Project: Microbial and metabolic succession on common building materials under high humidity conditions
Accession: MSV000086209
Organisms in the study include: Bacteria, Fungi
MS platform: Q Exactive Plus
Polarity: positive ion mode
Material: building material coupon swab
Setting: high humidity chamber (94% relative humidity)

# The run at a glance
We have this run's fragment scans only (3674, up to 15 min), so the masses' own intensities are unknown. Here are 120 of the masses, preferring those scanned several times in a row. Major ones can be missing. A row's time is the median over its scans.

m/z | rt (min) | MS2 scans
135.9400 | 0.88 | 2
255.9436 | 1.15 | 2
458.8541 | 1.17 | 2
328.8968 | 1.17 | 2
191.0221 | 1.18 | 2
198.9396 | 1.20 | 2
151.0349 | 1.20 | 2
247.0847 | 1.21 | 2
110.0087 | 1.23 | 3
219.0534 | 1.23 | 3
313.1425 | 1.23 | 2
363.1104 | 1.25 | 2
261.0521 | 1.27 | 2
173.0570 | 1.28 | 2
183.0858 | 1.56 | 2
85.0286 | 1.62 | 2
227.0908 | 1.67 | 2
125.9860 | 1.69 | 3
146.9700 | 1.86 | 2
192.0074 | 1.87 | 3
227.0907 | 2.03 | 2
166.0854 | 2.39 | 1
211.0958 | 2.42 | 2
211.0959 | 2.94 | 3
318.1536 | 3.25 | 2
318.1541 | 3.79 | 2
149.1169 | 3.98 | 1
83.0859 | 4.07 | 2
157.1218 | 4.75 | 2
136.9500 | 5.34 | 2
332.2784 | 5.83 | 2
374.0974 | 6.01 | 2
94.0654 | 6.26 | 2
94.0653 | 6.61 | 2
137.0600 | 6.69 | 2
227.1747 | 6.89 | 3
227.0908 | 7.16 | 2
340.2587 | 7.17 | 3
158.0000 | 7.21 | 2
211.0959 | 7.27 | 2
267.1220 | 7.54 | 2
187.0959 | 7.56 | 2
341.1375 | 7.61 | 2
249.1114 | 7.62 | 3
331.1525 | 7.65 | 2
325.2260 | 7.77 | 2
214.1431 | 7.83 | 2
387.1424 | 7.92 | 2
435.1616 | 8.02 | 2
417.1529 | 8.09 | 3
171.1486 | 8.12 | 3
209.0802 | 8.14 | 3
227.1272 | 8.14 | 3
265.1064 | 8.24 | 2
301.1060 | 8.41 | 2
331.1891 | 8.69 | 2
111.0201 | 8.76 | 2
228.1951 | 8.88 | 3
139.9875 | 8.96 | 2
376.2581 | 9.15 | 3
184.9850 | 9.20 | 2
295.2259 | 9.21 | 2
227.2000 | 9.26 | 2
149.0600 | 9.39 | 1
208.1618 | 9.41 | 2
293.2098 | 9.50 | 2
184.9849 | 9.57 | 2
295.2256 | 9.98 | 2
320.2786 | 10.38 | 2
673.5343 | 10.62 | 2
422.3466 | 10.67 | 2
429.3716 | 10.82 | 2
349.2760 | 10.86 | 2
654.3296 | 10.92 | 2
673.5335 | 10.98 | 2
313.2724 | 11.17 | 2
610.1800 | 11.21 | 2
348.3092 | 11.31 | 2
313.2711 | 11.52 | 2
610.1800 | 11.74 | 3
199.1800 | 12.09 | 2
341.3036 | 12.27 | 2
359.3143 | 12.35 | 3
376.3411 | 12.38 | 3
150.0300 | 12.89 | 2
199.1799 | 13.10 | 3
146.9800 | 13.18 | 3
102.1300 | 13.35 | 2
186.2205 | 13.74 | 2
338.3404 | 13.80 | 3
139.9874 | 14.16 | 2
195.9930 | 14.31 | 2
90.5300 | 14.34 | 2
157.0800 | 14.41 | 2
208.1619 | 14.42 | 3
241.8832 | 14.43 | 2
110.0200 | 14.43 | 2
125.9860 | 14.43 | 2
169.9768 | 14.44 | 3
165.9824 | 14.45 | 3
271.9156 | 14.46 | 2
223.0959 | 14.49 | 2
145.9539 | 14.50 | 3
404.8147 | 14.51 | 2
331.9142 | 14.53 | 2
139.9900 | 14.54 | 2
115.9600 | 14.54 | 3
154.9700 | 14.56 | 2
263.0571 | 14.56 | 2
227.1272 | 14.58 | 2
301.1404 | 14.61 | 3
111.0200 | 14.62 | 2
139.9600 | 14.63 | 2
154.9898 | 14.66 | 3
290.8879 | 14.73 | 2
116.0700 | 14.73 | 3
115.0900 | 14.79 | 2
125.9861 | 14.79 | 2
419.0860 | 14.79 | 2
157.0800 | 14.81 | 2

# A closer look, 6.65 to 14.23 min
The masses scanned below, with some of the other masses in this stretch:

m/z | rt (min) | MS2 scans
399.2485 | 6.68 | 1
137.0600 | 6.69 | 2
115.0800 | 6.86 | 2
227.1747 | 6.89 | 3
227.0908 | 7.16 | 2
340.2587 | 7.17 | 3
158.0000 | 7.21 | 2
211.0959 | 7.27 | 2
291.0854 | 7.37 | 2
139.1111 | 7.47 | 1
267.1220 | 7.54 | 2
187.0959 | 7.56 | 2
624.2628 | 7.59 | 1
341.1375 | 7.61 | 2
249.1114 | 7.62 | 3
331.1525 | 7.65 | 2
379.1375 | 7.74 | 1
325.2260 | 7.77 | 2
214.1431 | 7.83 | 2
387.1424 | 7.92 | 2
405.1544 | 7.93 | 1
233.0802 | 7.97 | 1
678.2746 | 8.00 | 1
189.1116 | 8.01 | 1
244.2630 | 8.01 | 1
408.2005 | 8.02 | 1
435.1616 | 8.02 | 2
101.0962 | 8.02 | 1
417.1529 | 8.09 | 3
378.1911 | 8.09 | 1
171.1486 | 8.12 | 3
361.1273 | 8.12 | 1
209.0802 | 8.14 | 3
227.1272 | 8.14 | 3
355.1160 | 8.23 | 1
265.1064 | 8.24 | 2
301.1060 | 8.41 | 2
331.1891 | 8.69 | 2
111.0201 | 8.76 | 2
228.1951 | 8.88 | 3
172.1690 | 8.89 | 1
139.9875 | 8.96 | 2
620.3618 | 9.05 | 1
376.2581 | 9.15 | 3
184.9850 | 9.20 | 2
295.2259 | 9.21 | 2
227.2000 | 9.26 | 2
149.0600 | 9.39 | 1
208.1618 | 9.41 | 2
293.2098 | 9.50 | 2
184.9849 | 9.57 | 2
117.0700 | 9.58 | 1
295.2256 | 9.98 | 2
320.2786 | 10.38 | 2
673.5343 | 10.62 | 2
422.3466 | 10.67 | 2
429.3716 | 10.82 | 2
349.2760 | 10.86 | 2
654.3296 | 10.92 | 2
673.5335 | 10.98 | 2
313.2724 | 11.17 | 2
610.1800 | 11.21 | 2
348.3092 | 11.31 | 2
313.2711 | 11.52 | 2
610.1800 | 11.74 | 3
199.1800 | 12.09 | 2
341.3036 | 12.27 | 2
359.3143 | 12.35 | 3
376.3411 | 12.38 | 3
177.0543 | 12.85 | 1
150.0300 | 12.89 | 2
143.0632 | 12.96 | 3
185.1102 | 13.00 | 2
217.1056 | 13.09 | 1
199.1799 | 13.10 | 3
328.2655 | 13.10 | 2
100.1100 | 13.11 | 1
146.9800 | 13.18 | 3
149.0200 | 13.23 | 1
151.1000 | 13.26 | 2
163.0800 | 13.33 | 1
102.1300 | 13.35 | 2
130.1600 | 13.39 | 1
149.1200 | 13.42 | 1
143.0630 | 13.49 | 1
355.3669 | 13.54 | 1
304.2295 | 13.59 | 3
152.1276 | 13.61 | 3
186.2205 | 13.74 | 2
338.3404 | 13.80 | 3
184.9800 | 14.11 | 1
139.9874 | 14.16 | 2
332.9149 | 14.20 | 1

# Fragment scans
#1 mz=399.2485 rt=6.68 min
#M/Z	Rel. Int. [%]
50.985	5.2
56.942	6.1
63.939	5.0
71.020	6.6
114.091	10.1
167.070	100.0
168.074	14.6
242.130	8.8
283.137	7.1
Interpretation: No annotation.

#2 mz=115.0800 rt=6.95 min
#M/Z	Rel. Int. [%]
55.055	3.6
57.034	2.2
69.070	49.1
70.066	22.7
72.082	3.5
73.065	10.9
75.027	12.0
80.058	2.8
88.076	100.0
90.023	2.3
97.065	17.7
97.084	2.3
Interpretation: Unassigned.

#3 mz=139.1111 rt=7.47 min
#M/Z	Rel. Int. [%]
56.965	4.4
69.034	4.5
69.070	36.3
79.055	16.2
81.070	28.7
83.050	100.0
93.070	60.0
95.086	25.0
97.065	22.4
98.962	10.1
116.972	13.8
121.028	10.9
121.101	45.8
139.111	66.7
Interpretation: Composition C9H15O+; not identified further. Confidence 1.00.
Fragment ions:
- 69.034 C4H5O+ loss of C5H10
- 69.070 C5H9+ loss of C4H6O
- 79.055 C6H7+ loss of C3H8O
- 81.070 C6H9+ loss of C3H6O
- 83.050 C5H7O+ loss of C4H8
- 93.070 C7H9+ loss of C2H6O
- 95.086 C7H11+ loss of C2H4O
- 97.065 C6H9O+ loss of C3H6
- 121.101 C9H13+ loss of H2O
- 139.111 C9H15O+ precursor

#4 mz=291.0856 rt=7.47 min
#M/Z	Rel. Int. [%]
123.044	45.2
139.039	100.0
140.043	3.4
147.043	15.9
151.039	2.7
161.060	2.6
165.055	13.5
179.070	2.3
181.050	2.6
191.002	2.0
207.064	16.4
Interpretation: epicatechin, C15H14O6, [M+H]+, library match (level 2). SMILES c1(O)cc(O)cc2c1CC(O)C(c1ccc(O)c(O)c1)O2 Alternative with the same formula: 3`,4,4`,5,7-Pentahydroxyflavan (Oc1cc(O)c2c(c1)OC(c1ccc(O)c(O)c1)CC2O). Compound class: Flavonoids.
Fragment ions:
- 123.044 C7H7O2+ loss of C8H8O4
- 139.039 C7H7O3+ loss of C8H8O3
- 147.043 C9H7O2+ loss of C6H8O4
- 151.039 C8H7O3+ loss of C7H8O3
- 161.060 C10H9O2+ loss of C5H6O4
- 165.055 C9H9O3+ loss of C6H6O3
- 179.070 C10H11O3+ loss of C5H4O3
- 181.050 C9H9O4+ loss of C6H6O2
- 207.064 C11H11O4+ loss of C4H4O2

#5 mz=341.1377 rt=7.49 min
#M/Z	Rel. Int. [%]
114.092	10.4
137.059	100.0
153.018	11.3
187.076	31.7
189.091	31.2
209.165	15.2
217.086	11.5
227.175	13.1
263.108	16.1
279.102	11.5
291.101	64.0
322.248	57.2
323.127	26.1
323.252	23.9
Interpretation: Composition C20H21O5+; not identified further. Confidence 1.00.
Fragment ions:
- 137.059 C8H9O2+
- 153.018 C7H5O4+ loss of C13H16O
- 187.076 C12H11O2+ loss of C8H10O3
- 189.091 C12H13O2+ loss of C8H8O3
- 217.086 C13H13O3+ loss of C7H8O2
- 263.108 C18H15O2+ loss of C2H6O3
- 279.102 C18H15O3+ loss of C2H6O2
- 291.101 C19H15O3+
- 323.127 C20H19O4+ loss of H2O
Possible structures for C20H22O6 [M+H-H2O]+ (probability):
- pinoresinol, COc1cc(C2OCC3C(c4ccc(O)c(OC)c4)OCC23)ccc1O: 0.36
- COc1cc(C2c3cc(O)c(OC)cc3CC3C(O)OCC23)ccc1O: 0.06
- Sanshodiol, COc1cc(C2OCC(Cc3ccc4c(c3)OCO4)C2CO)ccc1O: 0.04
- not listed: 0.54

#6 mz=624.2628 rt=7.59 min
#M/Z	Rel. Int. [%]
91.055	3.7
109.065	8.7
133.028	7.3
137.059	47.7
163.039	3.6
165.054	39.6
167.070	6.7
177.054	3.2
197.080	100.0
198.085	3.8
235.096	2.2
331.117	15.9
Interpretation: C30H42NO13+; most likely C30H38O13 as [M+NH4]+. No structure assigned. Confidence 0.99. Likely class: Dibenzylbutane lignans.
Fragment ions:
- 109.065 C7H9O+
- 133.028 C8H5O2+
- 137.059 C8H9O2+
- 165.054 C9H9O3+
- 167.070 C9H11O3+
- 197.080 C10H13O4+
- 331.117 C18H19O6+

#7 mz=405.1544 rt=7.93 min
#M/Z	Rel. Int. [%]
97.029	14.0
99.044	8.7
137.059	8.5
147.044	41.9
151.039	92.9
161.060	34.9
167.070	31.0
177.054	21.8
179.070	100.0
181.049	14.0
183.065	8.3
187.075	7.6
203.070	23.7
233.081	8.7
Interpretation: C21H25O8+; most likely C21H24O8 as [M+H]+. No structure assigned. Confidence 0.82.
Fragment ions:
- 97.029 C5H5O2+
- 99.044 C5H7O2+
- 137.059 C8H9O2+
- 147.044 C9H7O2+
- 151.039 C8H7O3+
- 161.060 C10H9O2+
- 167.070 C9H11O3+
- 177.054 C10H9O3+
- 179.070 C10H11O3+
- 181.049 C9H9O4+
- 183.065 C9H11O4+
- 187.075 C12H11O2+
- 203.070 C12H11O3+
- 233.081 C13H13O4+ loss of C8H12O4

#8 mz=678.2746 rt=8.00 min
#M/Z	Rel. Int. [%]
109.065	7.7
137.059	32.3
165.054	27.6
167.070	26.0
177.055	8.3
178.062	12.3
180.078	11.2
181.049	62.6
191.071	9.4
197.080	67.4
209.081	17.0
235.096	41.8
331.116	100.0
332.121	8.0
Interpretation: C33H44NO14+; most likely C33H40O14 as [M+NH4]+. No structure assigned. Confidence 0.97. Likely class: Furanoid lignans.
Fragment ions:
- 109.065 C7H9O+
- 137.059 C8H9O2+
- 165.054 C9H9O3+
- 167.070 C9H11O3+
- 177.055 C10H9O3+
- 181.049 C9H9O4+
- 191.071 C11H11O3+
- 197.080 C10H13O4+
- 209.081 C11H13O4+
- 235.096 C13H15O4+
- 331.116 C18H19O6+

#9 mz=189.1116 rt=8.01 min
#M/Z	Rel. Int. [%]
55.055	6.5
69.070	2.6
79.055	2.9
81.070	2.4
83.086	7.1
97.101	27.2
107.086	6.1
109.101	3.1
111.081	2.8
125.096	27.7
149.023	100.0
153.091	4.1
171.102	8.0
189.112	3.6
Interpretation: [M+H]+ of C9H16O4; best candidate, uncertain: Azelaic acid, O=C(O)CCCCCCCC(=O)O. Some main peaks are unassigned, so the spectrum may be mixed.

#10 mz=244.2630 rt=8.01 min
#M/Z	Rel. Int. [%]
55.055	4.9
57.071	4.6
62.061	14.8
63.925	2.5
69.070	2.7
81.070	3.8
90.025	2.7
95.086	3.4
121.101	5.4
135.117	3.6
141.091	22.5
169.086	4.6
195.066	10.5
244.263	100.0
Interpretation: C15H34NO+; most likely C15H33NO as [M+H]+. No structure assigned.

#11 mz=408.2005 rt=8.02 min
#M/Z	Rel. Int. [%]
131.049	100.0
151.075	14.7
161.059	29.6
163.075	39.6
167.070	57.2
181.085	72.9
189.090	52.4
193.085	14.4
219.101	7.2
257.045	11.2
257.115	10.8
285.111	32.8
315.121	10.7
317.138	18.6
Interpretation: C21H30NO7+; most likely C21H26O7 as [M+NH4]+. No structure assigned. Confidence 0.96.
Fragment ions:
- 131.049 C9H7O+
- 151.075 C9H11O2+
- 161.059 C10H9O2+
- 163.075 C10H11O2+
- 167.070 C9H11O3+
- 181.085 C10H13O3+
- 189.090 C12H13O2+
- 193.085 C11H13O3+
- 219.101 C13H15O3+ loss of C8H15NO4
- 257.115 C16H17O3+ loss of C5H13NO4
- 315.121 C18H19O5+
- 317.138 C18H21O5+ loss of C3H9NO2

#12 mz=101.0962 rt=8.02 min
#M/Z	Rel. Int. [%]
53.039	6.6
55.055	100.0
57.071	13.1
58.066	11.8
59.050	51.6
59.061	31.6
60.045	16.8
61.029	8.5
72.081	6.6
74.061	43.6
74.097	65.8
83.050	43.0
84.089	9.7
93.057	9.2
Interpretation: C6H13O+; most likely C6H12O as [M+H]+. No structure assigned.

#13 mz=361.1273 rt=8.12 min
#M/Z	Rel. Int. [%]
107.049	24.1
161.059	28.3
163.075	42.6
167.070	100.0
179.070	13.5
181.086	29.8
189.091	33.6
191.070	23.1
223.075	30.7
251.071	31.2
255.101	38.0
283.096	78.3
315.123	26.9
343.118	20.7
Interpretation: C19H21O7+; most likely C19H20O7 as [M+H]+. No structure assigned. Confidence 0.80.
Fragment ions:
- 107.049 C7H7O+
- 161.059 C10H9O2+
- 163.075 C10H11O2+ loss of C9H10O5
- 167.070 C9H11O3+ loss of C10H10O4
- 179.070 C10H11O3+ loss of C9H10O4
- 181.086 C10H13O3+ loss of C9H8O4
- 189.091 C12H13O2+ loss of C7H8O5
- 191.070 C11H11O3+ loss of C8H10O4
- 223.075 C15H11O2+ loss of C4H10O5
- 251.071 C16H11O3+
- 255.101 C16H15O3+ loss of C3H6O4
- 283.096 C17H15O4+ loss of C2H6O3
- 315.123 C18H19O5+ loss of CH2O2
- 343.118 C19H19O6+ loss of H2O

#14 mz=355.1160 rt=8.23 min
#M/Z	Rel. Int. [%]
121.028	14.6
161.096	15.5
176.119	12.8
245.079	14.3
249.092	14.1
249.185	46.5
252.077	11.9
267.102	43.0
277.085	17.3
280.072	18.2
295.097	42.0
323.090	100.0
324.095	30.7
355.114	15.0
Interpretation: C20H19O6+; most likely C20H18O6 as [M+H]+. No structure assigned. Confidence 0.81.
Fragment ions:
- 121.028 C7H5O2+
- 161.096 C11H13O+ loss of C9H6O5
- 245.079 C14H13O4+ loss of C6H6O2
- 249.092 C17H13O2+ loss of C3H6O4
- 267.102 C17H15O3+ loss of C3H4O3
- 277.085 C18H13O3+ loss of C2H6O3
- 295.097 C18H15O4+ loss of C2H4O2
- 323.090 C19H15O5+ loss of CH4O
- 355.114 C20H19O6+ precursor

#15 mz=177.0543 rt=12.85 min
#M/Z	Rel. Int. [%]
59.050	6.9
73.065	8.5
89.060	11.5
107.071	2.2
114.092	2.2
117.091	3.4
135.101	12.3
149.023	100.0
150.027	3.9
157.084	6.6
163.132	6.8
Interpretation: C10H9O3+; most likely C10H8O3 as [M+H]+. No structure assigned. Confidence 0.84.
Fragment ions:
- 149.023 C8H5O3+ loss of C2H4
Possible structures (probability):
- Monoethyl phthalate, CCOC(=O)c1ccccc1C(=O)O as [M+H-H2O]+: 0.06
- 4-(1,3-dioxol-2-yl)benzaldehyde, O=Cc1ccc(C2OC=CO2)cc1 as [M+H]+: 0.04
- not listed: 0.90

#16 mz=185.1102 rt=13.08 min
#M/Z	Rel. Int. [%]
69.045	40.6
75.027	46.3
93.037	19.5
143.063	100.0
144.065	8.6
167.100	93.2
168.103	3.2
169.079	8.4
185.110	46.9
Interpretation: Precursor loses H2O to 167.100, C3H6 to 143.063. Low-mass fragments fit 69.045 C3H5N2+.

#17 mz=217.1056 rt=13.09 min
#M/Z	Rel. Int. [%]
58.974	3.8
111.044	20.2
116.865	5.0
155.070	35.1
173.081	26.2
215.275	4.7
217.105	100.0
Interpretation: [M+H]+ of C10H16O5; best candidate, uncertain: Lactone G (AA-DEG), O=C1CCCCC(=O)OCCOCCO1. Confidence 0.64.
Fragment ions:
- 111.044 C6H7O2+ loss of C4H10O3
- 155.070 C8H11O3+ loss of C2H6O2
- 173.081 C8H13O4+ loss of C2H4O
- 217.105 C10H17O5+ precursor
Possible structures (probability):
- Lactone G (AA-DEG), O=C1CCCCC(=O)OCCOCCO1 as [M+H]+: 0.64
- bis(2-hydroxyethyl) hexanedioate, O=C(CCCCC(=O)OCCO)OCCO as [M+H-H2O]+: 0.07
- 6-[2-(2-hydroxyethoxy)ethoxy]-6-oxohexanoic acid, O=C(O)CCCCC(=O)OCCOCCO as [M+H-H2O]+: 0.06
- not listed: 0.23

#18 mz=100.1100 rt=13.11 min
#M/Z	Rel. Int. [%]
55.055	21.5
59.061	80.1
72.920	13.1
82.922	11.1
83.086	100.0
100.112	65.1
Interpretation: Best ion formula, uncertain: C6H14N+. Confidence 0.85.
Fragment ions:
- 55.055 C4H7+ loss of C2H7N
- 83.086 C6H11+ loss of NH3
- 100.112 C6H14N+ precursor

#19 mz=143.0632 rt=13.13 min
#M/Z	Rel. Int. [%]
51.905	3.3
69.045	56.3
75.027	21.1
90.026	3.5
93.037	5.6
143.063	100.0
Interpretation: C6H11N2S+; most likely C6H10N2S as [M+H]+. No structure assigned. A better scan would help confirm this. Confidence 0.80.
Fragment ions:
- 69.045 C3H5N2+ loss of C3H6S
- 75.027 C3H7S+ loss of C3H4N2
- 143.063 C6H11N2S+ precursor
Possible structures for C6H10N2S [M+H]+ (probability):
- 3-imidazol-1-ylpropane-1-thiol, SCCCn1ccnc1: 0.39
- not listed: 0.61

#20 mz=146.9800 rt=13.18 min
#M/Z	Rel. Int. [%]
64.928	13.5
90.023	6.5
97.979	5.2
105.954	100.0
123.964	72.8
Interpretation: Likely inorganic or metal-containing ion. Confidence 0.80.

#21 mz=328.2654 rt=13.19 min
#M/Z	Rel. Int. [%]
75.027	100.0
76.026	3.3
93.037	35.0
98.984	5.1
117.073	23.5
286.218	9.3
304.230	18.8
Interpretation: Formula candidates: C19H38NOS+, score 0.24.

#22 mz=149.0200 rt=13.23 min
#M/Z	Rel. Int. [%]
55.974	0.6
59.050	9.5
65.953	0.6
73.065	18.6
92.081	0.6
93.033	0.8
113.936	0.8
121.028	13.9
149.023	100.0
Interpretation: Composition C8H5O3+; not identified further.

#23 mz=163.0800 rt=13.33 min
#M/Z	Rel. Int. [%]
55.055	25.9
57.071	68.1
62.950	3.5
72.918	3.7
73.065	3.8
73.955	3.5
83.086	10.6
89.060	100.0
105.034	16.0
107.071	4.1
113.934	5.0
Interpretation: Low-mass fragments fit 89.060 C4H9O2+, 83.086 C6H11+, 57.071 C4H9+, 55.055 C4H7+.

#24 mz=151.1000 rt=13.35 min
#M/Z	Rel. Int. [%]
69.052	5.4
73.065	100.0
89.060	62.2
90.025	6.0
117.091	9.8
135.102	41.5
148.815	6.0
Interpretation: Unassigned.

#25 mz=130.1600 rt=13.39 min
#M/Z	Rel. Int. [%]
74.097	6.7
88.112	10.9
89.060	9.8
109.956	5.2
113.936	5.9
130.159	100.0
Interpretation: Best ion formula, uncertain: C8H20N+.

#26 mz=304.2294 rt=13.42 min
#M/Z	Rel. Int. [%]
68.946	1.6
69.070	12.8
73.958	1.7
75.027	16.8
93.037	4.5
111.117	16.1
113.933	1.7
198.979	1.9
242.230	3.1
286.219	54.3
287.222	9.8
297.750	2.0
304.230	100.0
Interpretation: Precursor loses H2O to 286.219. Low-mass fragments fit 111.117 C8H15+, 69.070 C5H9+. Formula candidates: C16H34NO2S+, score 0.38.

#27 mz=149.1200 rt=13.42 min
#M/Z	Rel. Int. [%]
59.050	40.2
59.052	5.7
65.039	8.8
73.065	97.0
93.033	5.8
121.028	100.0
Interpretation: No annotation.

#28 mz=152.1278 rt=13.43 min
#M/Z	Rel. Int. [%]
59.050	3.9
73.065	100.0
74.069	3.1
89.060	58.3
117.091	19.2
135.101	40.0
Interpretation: Likely 2-(2-Ethoxyethoxy)ethanol, CCOCCOCCO (C6H14O3, [M+NH4]+). Confidence 0.81. Likely class: Organooxygen compounds.
Fragment ions:
- 73.065 C4H9O+ from *CCOCC
- 89.060 C4H9O2+
- 117.091 C6H13O2+ loss of H2O + NH3
- 135.101 C6H15O3+ loss of NH3
Possible structures for C6H14O3 [M+NH4]+ (probability):
- 2-(2-Ethoxyethoxy)ethanol, CCOCCOCCO: 0.81
- not listed: 0.19

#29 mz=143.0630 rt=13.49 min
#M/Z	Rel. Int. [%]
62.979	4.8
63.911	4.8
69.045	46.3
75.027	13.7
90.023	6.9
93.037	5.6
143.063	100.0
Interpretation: C6H11N2S+; most likely C6H10N2S as [M+H]+. No structure assigned. Confidence 0.85. Likely class: Azoles.
Fragment ions:
- 69.045 C3H5N2+ loss of C3H6S
- 75.027 C3H7S+ loss of C3H4N2
- 143.063 C6H11N2S+ precursor
Possible structures for C6H10N2S [M+H]+ (probability):
- 3-imidazol-1-ylpropane-1-thiol, SCCCn1ccnc1: 0.48
- 1-imidazol-1-ylpropane-2-thiol, CC(S)Cn1ccnc1: 0.03
- not listed: 0.49

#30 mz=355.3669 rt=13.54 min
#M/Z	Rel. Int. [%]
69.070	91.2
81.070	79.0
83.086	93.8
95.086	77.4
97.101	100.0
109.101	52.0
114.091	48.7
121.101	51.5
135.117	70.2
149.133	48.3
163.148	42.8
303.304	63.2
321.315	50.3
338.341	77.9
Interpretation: Tentatively the lipid FA 22:1 amide (C22H43NO, [M+NH4]+). Confidence 0.60.
Fragment ions:
- 69.070 C5H9+
- 81.070 C6H9+
- 83.086 C6H11+
- 95.086 C7H11+
- 97.101 C7H13+
- 109.101 C8H13+
- 114.091 C6H12NO+
- 121.101 C9H13+
- 135.117 C10H15+
- 149.133 C11H17+
- 163.148 C12H19+
- 338.341 C22H44NO+ loss of NH3

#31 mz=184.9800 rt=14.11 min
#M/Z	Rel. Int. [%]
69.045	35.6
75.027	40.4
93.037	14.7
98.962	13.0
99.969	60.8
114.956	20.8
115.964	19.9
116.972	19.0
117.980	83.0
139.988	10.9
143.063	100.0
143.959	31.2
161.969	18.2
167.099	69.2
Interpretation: Likely inorganic or metal-containing ion. A better scan would help confirm this. Confidence 0.78.

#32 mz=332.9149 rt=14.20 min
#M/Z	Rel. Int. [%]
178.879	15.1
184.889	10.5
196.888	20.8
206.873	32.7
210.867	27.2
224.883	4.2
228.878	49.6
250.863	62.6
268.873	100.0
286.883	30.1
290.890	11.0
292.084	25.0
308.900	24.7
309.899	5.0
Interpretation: Likely inorganic or metal-containing ion. Confidence 0.80.

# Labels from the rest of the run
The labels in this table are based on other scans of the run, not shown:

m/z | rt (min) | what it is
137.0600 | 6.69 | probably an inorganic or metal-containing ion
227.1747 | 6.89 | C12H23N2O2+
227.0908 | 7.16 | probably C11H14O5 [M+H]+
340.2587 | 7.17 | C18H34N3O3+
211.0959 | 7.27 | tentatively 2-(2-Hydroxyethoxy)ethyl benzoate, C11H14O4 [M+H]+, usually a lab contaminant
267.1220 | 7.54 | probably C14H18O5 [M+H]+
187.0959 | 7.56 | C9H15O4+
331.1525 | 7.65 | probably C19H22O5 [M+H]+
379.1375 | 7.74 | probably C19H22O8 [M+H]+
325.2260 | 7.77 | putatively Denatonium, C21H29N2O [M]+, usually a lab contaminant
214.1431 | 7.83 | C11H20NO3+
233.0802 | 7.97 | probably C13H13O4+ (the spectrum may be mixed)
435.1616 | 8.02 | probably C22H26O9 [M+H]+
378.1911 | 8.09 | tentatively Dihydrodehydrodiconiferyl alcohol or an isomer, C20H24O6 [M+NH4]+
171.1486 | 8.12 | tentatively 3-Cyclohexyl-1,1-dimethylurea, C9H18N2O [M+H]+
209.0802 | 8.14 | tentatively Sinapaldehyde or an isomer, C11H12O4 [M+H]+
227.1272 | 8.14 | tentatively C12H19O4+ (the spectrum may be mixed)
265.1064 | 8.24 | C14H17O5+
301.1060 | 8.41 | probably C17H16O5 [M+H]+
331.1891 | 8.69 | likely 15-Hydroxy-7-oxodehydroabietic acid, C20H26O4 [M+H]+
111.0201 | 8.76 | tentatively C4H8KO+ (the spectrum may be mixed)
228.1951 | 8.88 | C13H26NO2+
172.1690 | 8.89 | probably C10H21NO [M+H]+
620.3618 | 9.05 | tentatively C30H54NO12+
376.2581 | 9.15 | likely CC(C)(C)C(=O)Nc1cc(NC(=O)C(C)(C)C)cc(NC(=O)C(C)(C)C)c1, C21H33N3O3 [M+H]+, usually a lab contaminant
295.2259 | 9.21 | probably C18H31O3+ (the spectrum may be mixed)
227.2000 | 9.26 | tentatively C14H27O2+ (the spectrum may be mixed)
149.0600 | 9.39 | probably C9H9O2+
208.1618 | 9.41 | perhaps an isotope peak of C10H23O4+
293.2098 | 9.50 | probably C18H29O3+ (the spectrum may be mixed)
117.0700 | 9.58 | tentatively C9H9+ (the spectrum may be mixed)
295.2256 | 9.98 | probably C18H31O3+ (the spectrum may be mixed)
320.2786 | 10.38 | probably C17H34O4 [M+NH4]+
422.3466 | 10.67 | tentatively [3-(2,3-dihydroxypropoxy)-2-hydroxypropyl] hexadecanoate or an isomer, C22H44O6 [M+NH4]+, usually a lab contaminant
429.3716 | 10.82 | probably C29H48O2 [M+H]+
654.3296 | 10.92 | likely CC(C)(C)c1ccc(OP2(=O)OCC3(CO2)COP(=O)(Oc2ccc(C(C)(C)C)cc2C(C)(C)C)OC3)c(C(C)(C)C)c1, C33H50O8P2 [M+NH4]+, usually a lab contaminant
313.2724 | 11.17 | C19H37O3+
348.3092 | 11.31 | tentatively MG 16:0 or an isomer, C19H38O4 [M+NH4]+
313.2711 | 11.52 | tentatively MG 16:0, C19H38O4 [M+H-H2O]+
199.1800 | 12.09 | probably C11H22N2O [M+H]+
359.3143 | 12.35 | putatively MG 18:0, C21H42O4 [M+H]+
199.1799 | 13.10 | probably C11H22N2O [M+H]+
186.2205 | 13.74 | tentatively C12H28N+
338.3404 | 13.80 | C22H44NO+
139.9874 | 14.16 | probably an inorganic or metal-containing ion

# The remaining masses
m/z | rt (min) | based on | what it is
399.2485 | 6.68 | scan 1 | unknown
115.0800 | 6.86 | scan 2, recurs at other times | unknown (perhaps background, or a peak's tail)
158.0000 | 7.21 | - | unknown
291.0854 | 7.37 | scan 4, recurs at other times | putatively epicatechin or an isomer, C15H14O6 [M+H]+ (perhaps background, or a peak's tail)
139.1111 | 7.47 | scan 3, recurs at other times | C9H15O+ (perhaps background, or a peak's tail)
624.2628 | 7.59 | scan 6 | probably C30H38O13 [M+NH4]+
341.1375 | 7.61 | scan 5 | C20H21O5+
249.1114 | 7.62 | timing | probably [M+H-H2O]+ of the molecule that gives 267.1220 (C14H18O5)
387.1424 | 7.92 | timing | probably [M+H-H2O]+ of the molecule that gives 405.1544 (C21H24O8)
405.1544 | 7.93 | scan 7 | probably C21H24O8 [M+H]+
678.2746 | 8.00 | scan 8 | probably C33H40O14 [M+NH4]+
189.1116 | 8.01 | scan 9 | tentatively Azelaic acid, C9H16O4 [M+H]+ (the spectrum may be mixed)
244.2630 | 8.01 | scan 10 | probably C15H33NO [M+H]+
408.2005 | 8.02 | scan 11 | probably C21H26O7 [M+NH4]+
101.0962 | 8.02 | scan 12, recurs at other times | probably C6H12O [M+H]+ (perhaps background, or a peak's tail)
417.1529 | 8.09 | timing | probably [M+H-H2O]+ of the molecule that gives 435.1616 (C22H26O9)
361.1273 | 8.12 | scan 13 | probably C19H20O7 [M+H]+
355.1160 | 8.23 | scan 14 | probably C20H18O6 [M+H]+
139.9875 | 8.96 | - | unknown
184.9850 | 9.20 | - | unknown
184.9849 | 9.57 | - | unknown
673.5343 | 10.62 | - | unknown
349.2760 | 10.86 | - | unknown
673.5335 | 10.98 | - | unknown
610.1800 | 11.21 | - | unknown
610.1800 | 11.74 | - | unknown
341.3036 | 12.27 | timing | probably [M+H-H2O]+ of the molecule that gives 359.3143 (putatively MG 18:0)
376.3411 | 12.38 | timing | probably [M+NH4]+ of the molecule that gives 359.3143 (putatively MG 18:0)
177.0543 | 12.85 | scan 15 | probably C10H8O3 [M+H]+
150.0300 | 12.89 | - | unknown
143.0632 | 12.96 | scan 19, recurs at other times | probably C6H10N2S [M+H]+ (perhaps background, or a peak's tail)
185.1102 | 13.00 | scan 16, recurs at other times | unknown (perhaps background, or a peak's tail)
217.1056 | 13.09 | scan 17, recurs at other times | tentatively Lactone G (AA-DEG), C10H16O5 [M+H]+, usually a lab contaminant (perhaps background, or a peak's tail)
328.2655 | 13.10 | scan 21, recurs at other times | unknown (perhaps background, or a peak's tail)
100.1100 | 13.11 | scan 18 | tentatively C6H14N+
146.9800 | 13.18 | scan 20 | probably an inorganic or metal-containing ion
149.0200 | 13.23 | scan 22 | probably C8H5O3+
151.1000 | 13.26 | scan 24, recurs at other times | unknown (perhaps background, or a peak's tail)
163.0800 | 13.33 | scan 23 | unknown
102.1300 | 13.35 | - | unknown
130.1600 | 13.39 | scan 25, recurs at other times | tentatively C8H20N+ (perhaps background, or a peak's tail)
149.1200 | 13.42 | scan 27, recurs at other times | unknown (perhaps background, or a peak's tail)
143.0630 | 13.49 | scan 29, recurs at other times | probably C6H10N2S [M+H]+ (perhaps background, or a peak's tail)
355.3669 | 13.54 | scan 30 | tentatively FA 22:1 amide, C22H43NO [M+NH4]+, usually a lab contaminant
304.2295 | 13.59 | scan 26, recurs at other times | unknown (perhaps background, or a peak's tail)
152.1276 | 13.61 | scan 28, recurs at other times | likely 2-(2-Ethoxyethoxy)ethanol, C6H14O3 [M+NH4]+, usually a lab contaminant (perhaps background, or a peak's tail)
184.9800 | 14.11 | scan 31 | probably an inorganic or metal-containing ion
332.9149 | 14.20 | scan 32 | probably an inorganic or metal-containing ion

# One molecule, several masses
- At 7.54 min, 2 masses probably come from one molecule, C14H18O5: 267.1220 [M+H]+ and 249.1114 [M+H-H2O]+.
- At 7.93 min, 2 masses probably come from one molecule, C21H24O8: 405.1544 [M+H]+ and 387.1424 [M+H-H2O]+.
- At 8.02 min, 2 masses probably come from one molecule, C22H26O9: 435.1616 [M+H]+ and 417.1529 [M+H-H2O]+.
- At 12.35 min, 3 masses probably come from one molecule, putatively MG 18:0 (C21H42O4): 359.3143 [M+H]+, 376.3411 [M+NH4]+ and 341.3036 [M+H-H2O]+.